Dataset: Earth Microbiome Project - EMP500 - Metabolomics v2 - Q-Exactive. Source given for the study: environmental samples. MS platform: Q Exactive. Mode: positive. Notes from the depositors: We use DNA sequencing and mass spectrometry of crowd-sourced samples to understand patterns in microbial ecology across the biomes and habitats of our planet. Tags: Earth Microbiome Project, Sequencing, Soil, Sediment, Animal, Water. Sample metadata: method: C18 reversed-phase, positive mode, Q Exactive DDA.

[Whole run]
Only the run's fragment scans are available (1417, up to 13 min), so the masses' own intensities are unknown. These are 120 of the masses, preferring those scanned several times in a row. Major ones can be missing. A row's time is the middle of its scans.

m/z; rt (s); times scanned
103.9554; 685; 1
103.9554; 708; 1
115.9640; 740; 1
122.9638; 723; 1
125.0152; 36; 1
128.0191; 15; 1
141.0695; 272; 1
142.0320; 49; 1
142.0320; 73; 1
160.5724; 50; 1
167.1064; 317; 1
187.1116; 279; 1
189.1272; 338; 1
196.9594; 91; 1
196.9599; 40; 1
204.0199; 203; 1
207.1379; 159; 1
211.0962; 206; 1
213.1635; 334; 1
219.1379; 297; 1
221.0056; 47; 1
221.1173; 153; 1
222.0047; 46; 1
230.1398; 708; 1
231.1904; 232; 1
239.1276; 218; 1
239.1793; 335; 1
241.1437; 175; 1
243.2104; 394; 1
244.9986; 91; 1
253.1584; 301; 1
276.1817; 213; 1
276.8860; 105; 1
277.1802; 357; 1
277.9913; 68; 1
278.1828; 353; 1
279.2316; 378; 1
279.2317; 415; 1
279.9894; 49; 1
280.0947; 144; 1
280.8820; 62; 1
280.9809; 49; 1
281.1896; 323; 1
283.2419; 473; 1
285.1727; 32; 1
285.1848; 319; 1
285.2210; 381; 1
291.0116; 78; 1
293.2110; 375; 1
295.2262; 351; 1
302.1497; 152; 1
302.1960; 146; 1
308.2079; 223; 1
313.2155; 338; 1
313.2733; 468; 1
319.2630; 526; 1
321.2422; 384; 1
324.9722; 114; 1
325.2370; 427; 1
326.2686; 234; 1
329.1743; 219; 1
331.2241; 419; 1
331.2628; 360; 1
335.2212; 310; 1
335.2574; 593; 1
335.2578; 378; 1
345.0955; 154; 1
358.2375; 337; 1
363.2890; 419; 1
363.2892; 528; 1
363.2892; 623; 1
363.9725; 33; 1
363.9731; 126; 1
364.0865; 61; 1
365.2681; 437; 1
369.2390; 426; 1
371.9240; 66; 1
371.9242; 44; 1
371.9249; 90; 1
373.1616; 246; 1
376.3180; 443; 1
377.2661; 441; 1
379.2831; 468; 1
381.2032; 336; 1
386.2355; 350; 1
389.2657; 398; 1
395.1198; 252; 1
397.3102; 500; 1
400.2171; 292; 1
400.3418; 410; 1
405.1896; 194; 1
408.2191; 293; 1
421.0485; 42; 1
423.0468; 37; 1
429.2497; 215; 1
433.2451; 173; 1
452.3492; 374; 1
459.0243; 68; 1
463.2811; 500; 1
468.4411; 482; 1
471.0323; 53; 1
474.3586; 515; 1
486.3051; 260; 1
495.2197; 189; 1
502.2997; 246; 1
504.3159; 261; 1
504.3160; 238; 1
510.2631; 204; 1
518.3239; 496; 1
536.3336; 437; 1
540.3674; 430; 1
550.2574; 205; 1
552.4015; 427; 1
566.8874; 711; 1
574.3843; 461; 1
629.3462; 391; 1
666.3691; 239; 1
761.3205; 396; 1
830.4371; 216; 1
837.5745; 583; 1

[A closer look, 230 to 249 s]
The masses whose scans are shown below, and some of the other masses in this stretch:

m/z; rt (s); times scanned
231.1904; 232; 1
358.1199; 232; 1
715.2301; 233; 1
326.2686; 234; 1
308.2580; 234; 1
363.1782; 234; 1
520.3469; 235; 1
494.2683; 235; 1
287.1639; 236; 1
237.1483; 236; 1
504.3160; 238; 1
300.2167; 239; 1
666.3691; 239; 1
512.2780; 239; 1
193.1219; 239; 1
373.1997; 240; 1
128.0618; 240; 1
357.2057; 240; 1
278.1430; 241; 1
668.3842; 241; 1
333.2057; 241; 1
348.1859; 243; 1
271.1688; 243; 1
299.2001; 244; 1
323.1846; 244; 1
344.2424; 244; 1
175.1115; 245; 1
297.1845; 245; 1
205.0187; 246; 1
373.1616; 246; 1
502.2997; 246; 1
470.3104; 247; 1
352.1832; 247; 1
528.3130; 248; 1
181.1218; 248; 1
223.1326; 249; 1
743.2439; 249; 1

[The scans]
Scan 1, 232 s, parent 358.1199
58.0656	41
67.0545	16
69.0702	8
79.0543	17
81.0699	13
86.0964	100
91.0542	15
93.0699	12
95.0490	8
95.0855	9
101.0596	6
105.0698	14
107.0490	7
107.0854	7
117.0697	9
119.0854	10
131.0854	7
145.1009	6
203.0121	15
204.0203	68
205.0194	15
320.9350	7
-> Low-mass fragments fit 145.1009 C11H13+, 131.0854 C10H11+, 119.0854 C9H11+, 117.0697 C9H9+, 107.0854 C8H11+, 107.0490 C7H7O+, 105.0698 C8H9+, 101.0596 C5H9O2+, 95.0855 C7H11+, 95.0490 C6H7O+, 93.0699 C7H9+, 91.0542 C7H7+, 86.0964 C5H12N+, 81.0699 C6H9+, 79.0543 C6H7+, 69.0702 C5H9+, 67.0545 C5H7+, 58.0656 C3H8N+. Commonly read as 86.0964 (leucine or isoleucine immonium), though other structures fit. Ranked ion formulas (unconfirmed): C18H17FN3O4+, score 0.11.

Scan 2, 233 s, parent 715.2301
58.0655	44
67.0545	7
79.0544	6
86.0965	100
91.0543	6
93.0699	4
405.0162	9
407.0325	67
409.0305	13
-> Low-mass fragments fit 91.0543 C7H7+, 86.0965 C5H12N+, 79.0544 C6H7+, 67.0545 C5H7+, 58.0655 C3H8N+. Commonly read as 86.0965 (leucine or isoleucine immonium), though other structures fit. Ranked ion formulas (unconfirmed): C29H39N4O17+, score 0.28.

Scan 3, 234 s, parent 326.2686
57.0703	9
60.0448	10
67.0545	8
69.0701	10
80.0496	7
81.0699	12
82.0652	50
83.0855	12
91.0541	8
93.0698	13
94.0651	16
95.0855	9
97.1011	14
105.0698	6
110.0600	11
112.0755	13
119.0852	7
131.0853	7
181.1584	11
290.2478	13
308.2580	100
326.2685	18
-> Tentatively the lipid SPB 19:3;O3 (C19H35NO3, [M+H]+).
Annotated peaks:
m/z 326.2685 C19H36NO3+ (precursor)
m/z 308.2580 C19H34NO2+ (H2O lost)
m/z 290.2478 C19H32NO+ (2 H2O lost)
m/z 181.1584 C12H21O+ (C7H15NO2 lost)
m/z 131.0853 C10H11+
m/z 119.0852 C9H11+
m/z 112.0755 C6H10NO+
m/z 110.0600 C6H8NO+
m/z 105.0698 C8H9+
m/z 97.1011 C7H13+
m/z 95.0855 C7H11+
m/z 94.0651 C6H8N+
m/z 93.0698 C7H9+
m/z 91.0541 C7H7+
m/z 83.0855 C6H11+
m/z 82.0652 C5H8N+
m/z 81.0699 C6H9+
m/z 80.0496 C5H6N+
m/z 69.0701 C5H9+
m/z 67.0545 C5H7+
m/z 60.0448 C2H6NO+
m/z 57.0703 C4H9+

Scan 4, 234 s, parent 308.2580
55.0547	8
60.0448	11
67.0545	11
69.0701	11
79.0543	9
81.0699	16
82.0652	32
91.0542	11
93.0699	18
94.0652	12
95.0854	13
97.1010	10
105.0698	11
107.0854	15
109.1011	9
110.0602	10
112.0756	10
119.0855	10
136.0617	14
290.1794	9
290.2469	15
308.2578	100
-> Appears at about the same time as scan 3, and the two masses fit one molecule, C19H35NO3, as [M+H]+ there and [M+H-H2O]+ here. So this ion is probably C19H34NO2+.
Annotated peaks:
m/z 308.2578 C19H34NO2+ (precursor)
m/z 290.2469 C19H32NO+ (H2O lost)
m/z 119.0855 C9H11+ (C10H23NO2 lost)
m/z 112.0756 C6H10NO+ (C13H24O lost)
m/z 110.0602 C6H8NO+ (C13H26O lost)
m/z 109.1011 C8H13+ (C11H21NO2 lost)
m/z 107.0854 C8H11+
m/z 105.0698 C8H9+
m/z 97.1010 C7H13+
m/z 95.0854 C7H11+
m/z 94.0652 C6H8N+
m/z 93.0699 C7H9+
m/z 91.0542 C7H7+
m/z 82.0652 C5H8N+
m/z 81.0699 C6H9+
m/z 79.0543 C6H7+
m/z 69.0701 C5H9+
m/z 67.0545 C5H7+
m/z 60.0448 C2H6NO+
m/z 55.0547 C4H7+

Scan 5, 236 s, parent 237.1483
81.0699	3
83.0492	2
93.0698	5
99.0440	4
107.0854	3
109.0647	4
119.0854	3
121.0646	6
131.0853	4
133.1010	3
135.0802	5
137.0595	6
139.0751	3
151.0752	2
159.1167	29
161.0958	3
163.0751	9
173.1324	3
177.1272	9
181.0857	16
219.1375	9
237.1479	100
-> Ion formula C14H21O3+; adduct and structure open.
Annotated peaks:
m/z 237.1479 C14H21O3+ (precursor)
m/z 219.1375 C14H19O2+ (H2O lost)
m/z 181.0857 C10H13O3+ (C4H8 lost)
m/z 177.1272 C12H17O+ (C2H4O2 lost)
m/z 173.1324 C13H17+ (CH2O2 + H2O lost)
m/z 163.0751 C10H11O2+ (C4H10O lost)
m/z 161.0958 C11H13O+ (C3H8O2 lost)
m/z 159.1167 C12H15+ (C2H6O3 lost)
m/z 151.0752 C9H11O2+ (C5H10O lost)
m/z 139.0751 C8H11O2+ (C6H10O lost)
m/z 137.0595 C8H9O2+ (C6H12O lost)
m/z 135.0802 C9H11O+ (C5H10O2 lost)
m/z 133.1010 C10H13+ (C4H8O3 lost)
m/z 131.0853 C10H11+ (C4H10O3 lost)
m/z 121.0646 C8H9O+ (C6H12O2 lost)
m/z 119.0854 C9H11+ (C5H10O3 lost)
m/z 109.0647 C7H9O+ (C7H12O2 lost)
m/z 107.0854 C8H11+ (C6H10O3 lost)
m/z 99.0440 C5H7O2+ (C9H14O lost)
m/z 93.0698 C7H9+ (C7H12O3 lost)
m/z 83.0492 C5H7O+ (C9H14O2 lost)
m/z 81.0699 C6H9+ (C8H12O3 lost)

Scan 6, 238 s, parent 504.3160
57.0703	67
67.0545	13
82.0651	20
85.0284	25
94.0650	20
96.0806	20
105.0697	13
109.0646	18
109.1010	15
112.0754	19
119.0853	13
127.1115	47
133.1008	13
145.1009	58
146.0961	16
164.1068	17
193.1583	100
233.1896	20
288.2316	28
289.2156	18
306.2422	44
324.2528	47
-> Ion C25H46NO9+, likely [M+H]+ of C25H45NO9; structure open.
Annotated peaks:
m/z 324.2528 C19H34NO3+ (C6H12O6 lost)
m/z 306.2422 C19H32NO2+ (C6H14O7 lost)
m/z 233.1896 C16H25O+
m/z 193.1583 C13H21O+
m/z 164.1068 C10H14NO+
m/z 146.0961 C10H12N+
m/z 145.1009 C11H13+
m/z 133.1008 C10H13+
m/z 127.1115 C8H15O+
m/z 119.0853 C9H11+
m/z 112.0754 C6H10NO+
m/z 109.1010 C8H13+
m/z 109.0646 C7H9O+
m/z 105.0697 C8H9+
m/z 96.0806 C6H10N+
m/z 94.0650 C6H8N+
m/z 85.0284 C4H5O2+
m/z 82.0651 C5H8N+
m/z 67.0545 C5H7+
m/z 57.0703 C4H9+

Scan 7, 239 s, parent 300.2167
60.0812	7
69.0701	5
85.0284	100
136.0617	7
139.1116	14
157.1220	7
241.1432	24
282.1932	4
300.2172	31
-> Lipid: CAR 9:1 (C16H29NO4, [M+H]+).
Annotated peaks:
m/z 300.2172 C16H30NO4+ (precursor)
m/z 241.1432 C13H21O4+ (C3H9N lost)
m/z 157.1220 C9H17O2+ (C7H13NO2 lost)
m/z 139.1116 C9H15O+ (C7H15NO3 lost)
m/z 85.0284 C4H5O2+
m/z 69.0701 C5H9+
m/z 60.0812 C3H10N+

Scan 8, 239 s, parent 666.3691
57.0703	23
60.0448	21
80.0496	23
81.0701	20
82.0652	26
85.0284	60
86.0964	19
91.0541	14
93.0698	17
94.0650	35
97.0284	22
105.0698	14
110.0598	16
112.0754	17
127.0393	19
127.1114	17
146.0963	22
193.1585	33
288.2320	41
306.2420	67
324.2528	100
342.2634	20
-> Ion C31H56NO14+, likely [M+H]+ of C31H55NO14; structure open.
Annotated peaks:
m/z 342.2634 C19H36NO4+
m/z 324.2528 C19H34NO3+
m/z 306.2420 C19H32NO2+
m/z 288.2320 C19H30NO+
m/z 193.1585 C13H21O+
m/z 146.0963 C10H12N+
m/z 127.1114 C8H15O+
m/z 127.0393 C6H7O3+
m/z 112.0754 C6H10NO+
m/z 110.0598 C6H8NO+
m/z 105.0698 C8H9+
m/z 97.0284 C5H5O2+
m/z 94.0650 C6H8N+
m/z 93.0698 C7H9+
m/z 91.0541 C7H7+
m/z 86.0964 C5H12N+
m/z 85.0284 C4H5O2+
m/z 82.0652 C5H8N+
m/z 81.0701 C6H9+
m/z 80.0496 C5H6N+
m/z 60.0448 C2H6NO+
m/z 57.0703 C4H9+

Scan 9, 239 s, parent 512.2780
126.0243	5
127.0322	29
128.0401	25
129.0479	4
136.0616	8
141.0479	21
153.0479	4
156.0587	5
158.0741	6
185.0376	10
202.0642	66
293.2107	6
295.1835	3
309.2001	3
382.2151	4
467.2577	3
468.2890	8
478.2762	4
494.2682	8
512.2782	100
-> Neutral losses: H2O to 494.2682, CO2 to 468.2890. Ranked ion formulas (unconfirmed): C25H42N3O6S+, score 0.66. If right, neutral C25H41N3O6S, [M+H]+. Under C25H42N3O6S+: assigned product ions: 494.2682 C25H40N3O5S+, 468.2890 C24H42N3O4S+, 467.2577 C24H39N2O5S+, 382.2151 C19H32N3O3S+, 309.2001 C17H29N2OS+, 295.1835 C16H27N2OS+, 293.2107 C18H29O3+, 158.0741 C6H12N3S+, 156.0587 C6H10N3S+, 153.0479 C7H9N2S+, 141.0479 C6H9N2S+, 129.0479 C5H9N2S+, 127.0322 C5H7N2S+.

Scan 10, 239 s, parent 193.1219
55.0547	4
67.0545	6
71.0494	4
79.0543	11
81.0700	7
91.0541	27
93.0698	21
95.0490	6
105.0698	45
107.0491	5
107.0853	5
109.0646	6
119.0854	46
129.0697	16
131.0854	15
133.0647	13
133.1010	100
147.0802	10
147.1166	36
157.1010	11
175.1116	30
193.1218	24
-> Ion formula C12H17O2+; adduct and structure open.
Annotated peaks:
m/z 193.1218 C12H17O2+ (precursor)
m/z 175.1116 C12H15O+ (H2O lost)
m/z 157.1010 C12H13+ (2 H2O lost)
m/z 147.1166 C11H15+ (CH2O2 lost)
m/z 147.0802 C10H11O+ (C2H6O lost)
m/z 133.1010 C10H13+ (C2H4O2 lost)
m/z 133.0647 C9H9O+ (C3H8O lost)
m/z 131.0854 C10H11+ (C2H6O2 lost)
m/z 129.0697 C10H9+
m/z 119.0854 C9H11+ (C3H6O2 lost)
m/z 109.0646 C7H9O+ (C5H8O lost)
m/z 107.0853 C8H11+ (C4H6O2 lost)
m/z 107.0491 C7H7O+ (C5H10O lost)
m/z 105.0698 C8H9+ (C4H8O2 lost)
m/z 95.0490 C6H7O+ (C6H10O lost)
m/z 93.0698 C7H9+ (C5H8O2 lost)
m/z 91.0541 C7H7+ (C5H10O2 lost)
m/z 81.0700 C6H9+ (C6H8O2 lost)
m/z 79.0543 C6H7+ (C6H10O2 lost)
m/z 71.0494 C4H7O+ (C8H10O lost)
m/z 67.0545 C5H7+ (C7H10O2 lost)
m/z 55.0547 C4H7+ (C8H10O2 lost)

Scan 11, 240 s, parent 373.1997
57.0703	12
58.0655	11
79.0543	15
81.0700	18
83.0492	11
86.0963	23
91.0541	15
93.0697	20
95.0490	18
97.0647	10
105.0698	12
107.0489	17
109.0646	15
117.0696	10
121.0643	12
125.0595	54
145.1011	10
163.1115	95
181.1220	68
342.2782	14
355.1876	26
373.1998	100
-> Low-mass fragments fit 163.1115 C11H15O+, 145.1011 C11H13+, 125.0595 C7H9O2+, 121.0643 C8H9O+, 117.0696 C9H9+, 109.0646 C7H9O+, 107.0489 C7H7O+, 105.0698 C8H9+, 97.0647 C6H9O+, 95.0490 C6H7O+, 93.0697 C7H9+, 91.0541 C7H7+, 86.0963 C5H12N+, 83.0492 C5H7O+, 81.0700 C6H9+, 79.0543 C6H7+, 58.0655 C3H8N+, 57.0703 C4H9+. Commonly read as 91.0541 (benzyl or tropylium), 86.0963 (leucine or isoleucine immonium), though other structures fit.

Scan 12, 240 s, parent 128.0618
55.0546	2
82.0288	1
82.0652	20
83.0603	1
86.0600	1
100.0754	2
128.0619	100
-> Not annotated.

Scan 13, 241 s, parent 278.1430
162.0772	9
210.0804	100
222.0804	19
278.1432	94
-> Ion C13H20N5S+, likely [M+H]+ of C13H19N5S; structure open.
Annotated peaks:
m/z 278.1432 C13H20N5S+ (precursor)
m/z 222.0804 C9H12N5S+ (C4H8 lost)
m/z 210.0804 C8H12N5S+ (C5H8 lost)
m/z 162.0772 C7H8N5+ (C6H12S lost)

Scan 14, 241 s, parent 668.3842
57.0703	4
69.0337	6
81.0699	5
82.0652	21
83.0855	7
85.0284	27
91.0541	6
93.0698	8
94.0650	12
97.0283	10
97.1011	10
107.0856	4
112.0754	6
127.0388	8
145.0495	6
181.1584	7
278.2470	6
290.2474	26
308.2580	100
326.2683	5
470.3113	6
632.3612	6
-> Ion C31H58NO14+, likely [M+H]+ of C31H57NO14; structure open.
Annotated peaks:
m/z 470.3113 C25H44NO7+ (C6H14O7 lost)
m/z 326.2683 C19H36NO3+
m/z 308.2580 C19H34NO2+
m/z 290.2474 C19H32NO+
m/z 278.2470 C18H32NO+
m/z 181.1584 C12H21O+
m/z 145.0495 C6H9O4+
m/z 127.0388 C6H7O3+
m/z 112.0754 C6H10NO+
m/z 107.0856 C8H11+
m/z 97.1011 C7H13+
m/z 97.0283 C5H5O2+
m/z 94.0650 C6H8N+
m/z 93.0698 C7H9+
m/z 91.0541 C7H7+
m/z 85.0284 C4H5O2+
m/z 83.0855 C6H11+
m/z 82.0652 C5H8N+
m/z 81.0699 C6H9+
m/z 69.0337 C4H5O+
m/z 57.0703 C4H9+

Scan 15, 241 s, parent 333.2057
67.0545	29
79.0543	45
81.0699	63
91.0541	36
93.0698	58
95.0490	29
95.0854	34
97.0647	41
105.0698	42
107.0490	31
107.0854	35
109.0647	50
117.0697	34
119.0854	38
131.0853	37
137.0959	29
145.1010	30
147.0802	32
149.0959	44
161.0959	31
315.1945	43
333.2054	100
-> Ion formula C20H29O4+; adduct and structure open.
Annotated peaks:
m/z 333.2054 C20H29O4+ (precursor)
m/z 315.1945 C20H27O3+ (H2O lost)
m/z 161.0959 C11H13O+ (C9H16O3 lost)
m/z 149.0959 C10H13O+ (C10H16O3 lost)
m/z 147.0802 C10H11O+ (C10H18O3 lost)
m/z 145.1010 C11H13+ (C9H16O4 lost)
m/z 137.0959 C9H13O+ (C11H16O3 lost)
m/z 131.0853 C10H11+
m/z 119.0854 C9H11+
m/z 117.0697 C9H9+
m/z 109.0647 C7H9O+
m/z 107.0854 C8H11+
m/z 107.0490 C7H7O+
m/z 105.0698 C8H9+
m/z 97.0647 C6H9O+
m/z 95.0854 C7H11+
m/z 95.0490 C6H7O+
m/z 93.0698 C7H9+
m/z 91.0541 C7H7+
m/z 81.0699 C6H9+
m/z 79.0543 C6H7+
m/z 67.0545 C5H7+

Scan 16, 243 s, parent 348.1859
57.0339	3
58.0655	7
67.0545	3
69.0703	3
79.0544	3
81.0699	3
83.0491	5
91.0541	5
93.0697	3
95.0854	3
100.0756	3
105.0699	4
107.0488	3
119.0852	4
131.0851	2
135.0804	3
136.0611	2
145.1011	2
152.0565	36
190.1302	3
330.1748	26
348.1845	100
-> Neutral losses: H2O to 330.1748. Low-mass fragments fit 145.1011 C11H13+, 136.0611 C5H6N5+, 135.0804 C9H11O+, 131.0851 C10H11+, 119.0852 C9H11+, 107.0488 C7H7O+, 105.0699 C8H9+, 100.0756 C5H10NO+, 95.0854 C7H11+, 93.0697 C7H9+, 91.0541 C7H7+, 83.0491 C5H7O+, 81.0699 C6H9+, 79.0544 C6H7+, 69.0703 C5H9+, 67.0545 C5H7+, 58.0655 C3H8N+, 57.0339 C3H5O+.

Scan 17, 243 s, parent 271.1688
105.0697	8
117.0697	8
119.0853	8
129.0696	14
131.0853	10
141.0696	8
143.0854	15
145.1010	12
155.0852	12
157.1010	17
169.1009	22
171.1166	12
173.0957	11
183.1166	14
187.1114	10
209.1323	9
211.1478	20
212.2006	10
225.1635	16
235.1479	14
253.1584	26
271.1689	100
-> Ion formula C18H23O2+; adduct and structure open.
Annotated peaks:
m/z 271.1689 C18H23O2+ (precursor)
m/z 253.1584 C18H21O+ (H2O lost)
m/z 235.1479 C18H19+ (2 H2O lost)
m/z 225.1635 C17H21+ (CH2O2 lost)
m/z 211.1478 C16H19+ (C2H4O2 lost)
m/z 209.1323 C16H17+ (C2H6O2 lost)
m/z 187.1114 C13H15O+ (C5H8O lost)
m/z 183.1166 C14H15+ (C4H8O2 lost)
m/z 173.0957 C12H13O+ (C6H10O lost)
m/z 171.1166 C13H15+ (C5H8O2 lost)
m/z 169.1009 C13H13+ (C5H10O2 lost)
m/z 157.1010 C12H13+ (C6H10O2 lost)
m/z 155.0852 C12H11+ (C6H12O2 lost)
m/z 145.1010 C11H13+ (C7H10O2 lost)
m/z 143.0854 C11H11+ (C7H12O2 lost)
m/z 141.0696 C11H9+ (C7H14O2 lost)
m/z 131.0853 C10H11+ (C8H12O2 lost)
m/z 129.0696 C10H9+ (C8H14O2 lost)
m/z 119.0853 C9H11+ (C9H12O2 lost)
m/z 117.0697 C9H9+ (C9H14O2 lost)
m/z 105.0697 C8H9+ (C10H14O2 lost)

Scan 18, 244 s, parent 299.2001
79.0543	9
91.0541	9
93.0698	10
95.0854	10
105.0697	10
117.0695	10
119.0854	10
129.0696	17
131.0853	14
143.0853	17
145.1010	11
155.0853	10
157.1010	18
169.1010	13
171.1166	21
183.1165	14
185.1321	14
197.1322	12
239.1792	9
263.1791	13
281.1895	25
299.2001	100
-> Ion formula C20H27O2+; adduct and structure open.
Annotated peaks:
m/z 299.2001 C20H27O2+ (precursor)
m/z 281.1895 C20H25O+ (H2O lost)
m/z 263.1791 C20H23+ (2 H2O lost)
m/z 239.1792 C18H23+ (C2H4O2 lost)
m/z 197.1322 C15H17+ (C5H10O2 lost)
m/z 185.1321 C14H17+ (C6H10O2 lost)
m/z 183.1165 C14H15+ (C6H12O2 lost)
m/z 171.1166 C13H15+ (C7H12O2 lost)
m/z 169.1010 C13H13+ (C7H14O2 lost)
m/z 157.1010 C12H13+ (C8H14O2 lost)
m/z 155.0853 C12H11+ (C8H16O2 lost)
m/z 145.1010 C11H13+ (C9H14O2 lost)
m/z 143.0853 C11H11+ (C9H16O2 lost)
m/z 131.0853 C10H11+ (C10H16O2 lost)
m/z 129.0696 C10H9+ (C10H18O2 lost)
m/z 119.0854 C9H11+ (C11H16O2 lost)
m/z 117.0695 C9H9+ (C11H18O2 lost)
m/z 105.0697 C8H9+ (C12H18O2 lost)
m/z 95.0854 C7H11+
m/z 93.0698 C7H9+
m/z 91.0541 C7H7+
m/z 79.0543 C6H7+

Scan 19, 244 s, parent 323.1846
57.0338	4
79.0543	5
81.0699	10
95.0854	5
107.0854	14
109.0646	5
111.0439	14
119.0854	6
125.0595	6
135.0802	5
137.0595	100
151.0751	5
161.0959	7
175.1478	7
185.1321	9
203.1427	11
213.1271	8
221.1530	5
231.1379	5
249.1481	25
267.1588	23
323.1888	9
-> Ion C18H27O5+, likely [M+H]+ of C18H26O5; structure open.
Annotated peaks:
m/z 323.1888 C18H27O5+ (precursor)
m/z 267.1588 C15H23O4+ (C3H4O lost)
m/z 249.1481 C15H21O3+ (C3H6O2 lost)
m/z 231.1379 C15H19O2+ (C3H8O3 lost)
m/z 221.1530 C14H21O2+ (C4H6O3 lost)
m/z 213.1271 C15H17O+
m/z 203.1427 C14H19O+ (C4H8O4 lost)
m/z 185.1321 C14H17+ (C4H10O5 lost)
m/z 175.1478 C13H19+ (C5H8O5 lost)
m/z 161.0959 C11H13O+ (C7H14O4 lost)
m/z 151.0751 C9H11O2+ (C9H16O3 lost)
m/z 137.0595 C8H9O2+ (C10H18O3 lost)
m/z 135.0802 C9H11O+ (C9H16O4 lost)
m/z 125.0595 C7H9O2+ (C11H18O3 lost)
m/z 119.0854 C9H11+
m/z 111.0439 C6H7O2+
m/z 109.0646 C7H9O+
m/z 107.0854 C8H11+
m/z 95.0854 C7H11+
m/z 81.0699 C6H9+
m/z 79.0543 C6H7+
m/z 57.0338 C3H5O+

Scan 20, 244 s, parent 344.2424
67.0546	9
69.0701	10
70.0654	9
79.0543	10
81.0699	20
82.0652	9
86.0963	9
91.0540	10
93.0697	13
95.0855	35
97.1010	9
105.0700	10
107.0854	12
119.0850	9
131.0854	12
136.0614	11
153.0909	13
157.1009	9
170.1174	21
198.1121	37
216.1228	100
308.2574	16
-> Ion C18H34NO5+, likely [M+H]+ of C18H33NO5; structure open.
Annotated peaks:
m/z 216.1228 C10H18NO4+ (C8H16O lost)
m/z 198.1121 C10H16NO3+ (C8H18O2 lost)
m/z 170.1174 C9H16NO2+ (C9H18O3 lost)
m/z 157.1009 C12H13+
m/z 153.0909 C9H13O2+ (C9H21NO3 lost)
m/z 131.0854 C10H11+
m/z 119.0850 C9H11+
m/z 107.0854 C8H11+
m/z 105.0700 C8H9+
m/z 97.1010 C7H13+
m/z 95.0855 C7H11+
m/z 93.0697 C7H9+
m/z 91.0540 C7H7+
m/z 86.0963 C5H12N+
m/z 82.0652 C5H8N+
m/z 81.0699 C6H9+
m/z 79.0543 C6H7+
m/z 70.0654 C4H8N+
m/z 69.0701 C5H9+
m/z 67.0546 C5H7+

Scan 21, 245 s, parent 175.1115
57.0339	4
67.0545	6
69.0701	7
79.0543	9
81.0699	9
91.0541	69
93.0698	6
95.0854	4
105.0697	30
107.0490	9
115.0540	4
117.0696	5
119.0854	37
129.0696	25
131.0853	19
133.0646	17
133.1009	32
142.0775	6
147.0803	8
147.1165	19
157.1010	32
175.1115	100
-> Level 3: related to the [M+H-H2O]+ ion of 3-(2-methylpropyl)-3a,4,5,6-tetrahydro-2-benzofuran-1(3h)-one, CC(C)CC1OC(=O)C2=CCCCC21, with -H2 (-2.0157 Da). That gives C12H15O+. The formula is firmer than the structure.
Annotated peaks:
m/z 175.1115 C12H15O+ (precursor)
m/z 157.1010 C12H13+ (H2O lost)
m/z 147.1165 C11H15+ (CO lost)
m/z 147.0803 C10H11O+ (C2H4 lost)
m/z 133.1009 C10H13+ (C2H2O lost)
m/z 133.0646 C9H9O+ (C3H6 lost)
m/z 131.0853 C10H11+ (C2H4O lost)
m/z 129.0696 C10H9+ (C2H6O lost)
m/z 119.0854 C9H11+ (C3H4O lost)
m/z 117.0696 C9H9+ (C3H6O lost)
m/z 115.0540 C9H7+ (C3H8O lost)
m/z 107.0490 C7H7O+ (C5H8 lost)
m/z 105.0697 C8H9+ (C4H6O lost)
m/z 95.0854 C7H11+ (C5H4O lost)
m/z 93.0698 C7H9+ (C5H6O lost)
m/z 91.0541 C7H7+ (C5H8O lost)
m/z 81.0699 C6H9+ (C6H6O lost)
m/z 79.0543 C6H7+ (C6H8O lost)
m/z 69.0701 C5H9+ (C7H6O lost)
m/z 67.0545 C5H7+ (C7H8O lost)
m/z 57.0339 C3H5O+ (C9H10 lost)

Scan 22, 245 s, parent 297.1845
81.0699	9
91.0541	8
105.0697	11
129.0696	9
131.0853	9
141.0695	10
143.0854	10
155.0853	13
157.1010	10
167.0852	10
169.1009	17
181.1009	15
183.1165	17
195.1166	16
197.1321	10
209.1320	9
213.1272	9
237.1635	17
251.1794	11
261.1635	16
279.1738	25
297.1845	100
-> Ion formula C20H25O2+; adduct and structure open.
Annotated peaks:
m/z 297.1845 C20H25O2+ (precursor)
m/z 279.1738 C20H23O+ (H2O lost)
m/z 261.1635 C20H21+ (2 H2O lost)
m/z 251.1794 C19H23+ (CH2O2 lost)
m/z 237.1635 C18H21+ (C2H4O2 lost)
m/z 213.1272 C15H17O+ (C5H8O lost)
m/z 209.1320 C16H17+ (C4H8O2 lost)
m/z 197.1321 C15H17+ (C5H8O2 lost)
m/z 195.1166 C15H15+ (C5H10O2 lost)
m/z 183.1165 C14H15+ (C6H10O2 lost)
m/z 181.1009 C14H13+ (C6H12O2 lost)
m/z 169.1009 C13H13+ (C7H12O2 lost)
m/z 167.0852 C13H11+ (C7H14O2 lost)
m/z 157.1010 C12H13+ (C8H12O2 lost)
m/z 155.0853 C12H11+ (C8H14O2 lost)
m/z 143.0854 C11H11+ (C9H14O2 lost)
m/z 141.0695 C11H9+ (C9H16O2 lost)
m/z 131.0853 C10H11+ (C10H14O2 lost)
m/z 129.0696 C10H9+ (C10H16O2 lost)
m/z 105.0697 C8H9+ (C12H16O2 lost)
m/z 91.0541 C7H7+
m/z 81.0699 C6H9+

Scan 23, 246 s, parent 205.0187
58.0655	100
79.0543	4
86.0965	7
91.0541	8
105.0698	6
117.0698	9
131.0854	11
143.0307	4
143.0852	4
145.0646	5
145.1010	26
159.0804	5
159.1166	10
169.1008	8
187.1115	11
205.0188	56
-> No confident match or formula.

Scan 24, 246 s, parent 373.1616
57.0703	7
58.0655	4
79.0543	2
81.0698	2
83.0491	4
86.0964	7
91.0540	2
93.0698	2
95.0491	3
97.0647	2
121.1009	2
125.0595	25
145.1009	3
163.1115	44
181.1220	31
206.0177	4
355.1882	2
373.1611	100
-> Low-mass fragments fit 163.1115 C11H15O+, 145.1009 C11H13+, 125.0595 C7H9O2+, 121.1009 C9H13+, 95.0491 C6H7O+, 86.0964 C5H12N+, 83.0491 C5H7O+, 81.0698 C6H9+, 58.0655 C3H8N+, 57.0703 C4H9+. Commonly read as 86.0964 (leucine or isoleucine immonium), though other structures fit.

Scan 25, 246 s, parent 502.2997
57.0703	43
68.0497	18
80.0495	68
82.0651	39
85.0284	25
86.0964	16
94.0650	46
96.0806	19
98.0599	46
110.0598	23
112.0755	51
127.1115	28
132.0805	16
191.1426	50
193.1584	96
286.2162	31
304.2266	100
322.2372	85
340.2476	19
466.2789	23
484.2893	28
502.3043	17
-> Ion C25H44NO9+, likely [M+H]+ of C25H43NO9; structure open.
Annotated peaks:
m/z 502.3043 C25H44NO9+ (precursor)
m/z 484.2893 C25H42NO8+ (H2O lost)
m/z 466.2789 C25H40NO7+ (2 H2O lost)
m/z 340.2476 C19H34NO4+ (C6H10O5 lost)
m/z 322.2372 C19H32NO3+ (C6H12O6 lost)
m/z 304.2266 C19H30NO2+ (C6H14O7 lost)
m/z 193.1584 C13H21O+
m/z 191.1426 C13H19O+
m/z 132.0805 C9H10N+
m/z 127.1115 C8H15O+
m/z 112.0755 C6H10NO+
m/z 110.0598 C6H8NO+
m/z 98.0599 C5H8NO+
m/z 96.0806 C6H10N+
m/z 94.0650 C6H8N+
m/z 86.0964 C5H12N+
m/z 85.0284 C4H5O2+
m/z 82.0651 C5H8N+
m/z 80.0495 C5H6N+
m/z 68.0497 C4H6N+
m/z 57.0703 C4H9+

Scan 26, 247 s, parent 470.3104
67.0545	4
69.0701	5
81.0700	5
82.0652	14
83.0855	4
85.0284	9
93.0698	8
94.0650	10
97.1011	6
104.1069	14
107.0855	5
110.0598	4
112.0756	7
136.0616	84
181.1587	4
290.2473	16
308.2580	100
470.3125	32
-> Tentative composition C25H44NO7+.
Annotated peaks:
m/z 470.3125 C25H44NO7+ (precursor)
m/z 308.2580 C19H34NO2+ (C6H10O5 lost)
m/z 290.2473 C19H32NO+ (C6H12O6 lost)
m/z 181.1587 C12H21O+
m/z 112.0756 C6H10NO+
m/z 110.0598 C6H8NO+
m/z 107.0855 C8H11+
m/z 104.1069 C5H14NO+
m/z 97.1011 C7H13+
m/z 94.0650 C6H8N+
m/z 93.0698 C7H9+
m/z 85.0284 C4H5O2+
m/z 83.0855 C6H11+
m/z 82.0652 C5H8N+
m/z 81.0700 C6H9+
m/z 69.0701 C5H9+
m/z 67.0545 C5H7+

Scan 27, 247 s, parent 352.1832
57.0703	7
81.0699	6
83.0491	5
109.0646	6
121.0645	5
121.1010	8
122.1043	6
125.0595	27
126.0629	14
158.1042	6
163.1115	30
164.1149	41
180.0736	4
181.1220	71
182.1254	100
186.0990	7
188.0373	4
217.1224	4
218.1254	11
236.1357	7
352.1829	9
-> Tentative composition C19H27O6+. What was isolated is the M+1 isotope of that ion.

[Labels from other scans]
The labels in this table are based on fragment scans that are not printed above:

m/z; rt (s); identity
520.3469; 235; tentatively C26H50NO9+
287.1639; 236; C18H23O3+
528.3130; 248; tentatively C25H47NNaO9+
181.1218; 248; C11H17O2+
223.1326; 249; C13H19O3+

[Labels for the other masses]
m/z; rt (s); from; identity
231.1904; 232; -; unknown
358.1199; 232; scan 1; unknown
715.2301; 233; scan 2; unknown
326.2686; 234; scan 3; tentatively SPB 19:3;O3, C19H35NO3 [M+H]+
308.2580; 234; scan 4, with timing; probably [M+H-H2O]+ of the molecule that gives 326.2686 (tentatively SPB 19:3;O3)
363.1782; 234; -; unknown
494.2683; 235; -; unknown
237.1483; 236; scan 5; C14H21O3+
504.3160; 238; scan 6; probably C25H45NO9 [M+H]+
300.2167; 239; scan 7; CAR 9:1, C16H29NO4 [M+H]+
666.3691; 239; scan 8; probably C31H55NO14 [M+H]+
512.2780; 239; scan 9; unknown
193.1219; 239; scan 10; C12H17O2+
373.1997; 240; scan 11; unknown
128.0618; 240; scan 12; unknown
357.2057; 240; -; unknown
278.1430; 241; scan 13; probably C13H19N5S [M+H]+
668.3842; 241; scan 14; probably C31H57NO14 [M+H]+
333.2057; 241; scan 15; C20H29O4+
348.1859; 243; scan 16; unknown
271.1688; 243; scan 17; C18H23O2+
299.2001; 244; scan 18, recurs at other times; C20H27O2+ (perhaps background, or a peak's tail)
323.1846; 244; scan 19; probably C18H26O5 [M+H]+
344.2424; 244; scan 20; probably C18H33NO5 [M+H]+
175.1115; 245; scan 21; C12H15O+
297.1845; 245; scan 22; C20H25O2+
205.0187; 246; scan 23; unknown
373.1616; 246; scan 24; unknown
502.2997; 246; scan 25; probably C25H43NO9 [M+H]+
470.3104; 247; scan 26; tentatively C25H44NO7+
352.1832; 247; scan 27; perhaps an isotope peak of C19H27O6+
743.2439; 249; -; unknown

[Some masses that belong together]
- At 234 s, 2 masses probably come from one molecule, tentatively SPB 19:3;O3 (C19H35NO3): 326.2686 [M+H]+ and 308.2580 [M+H-H2O]+.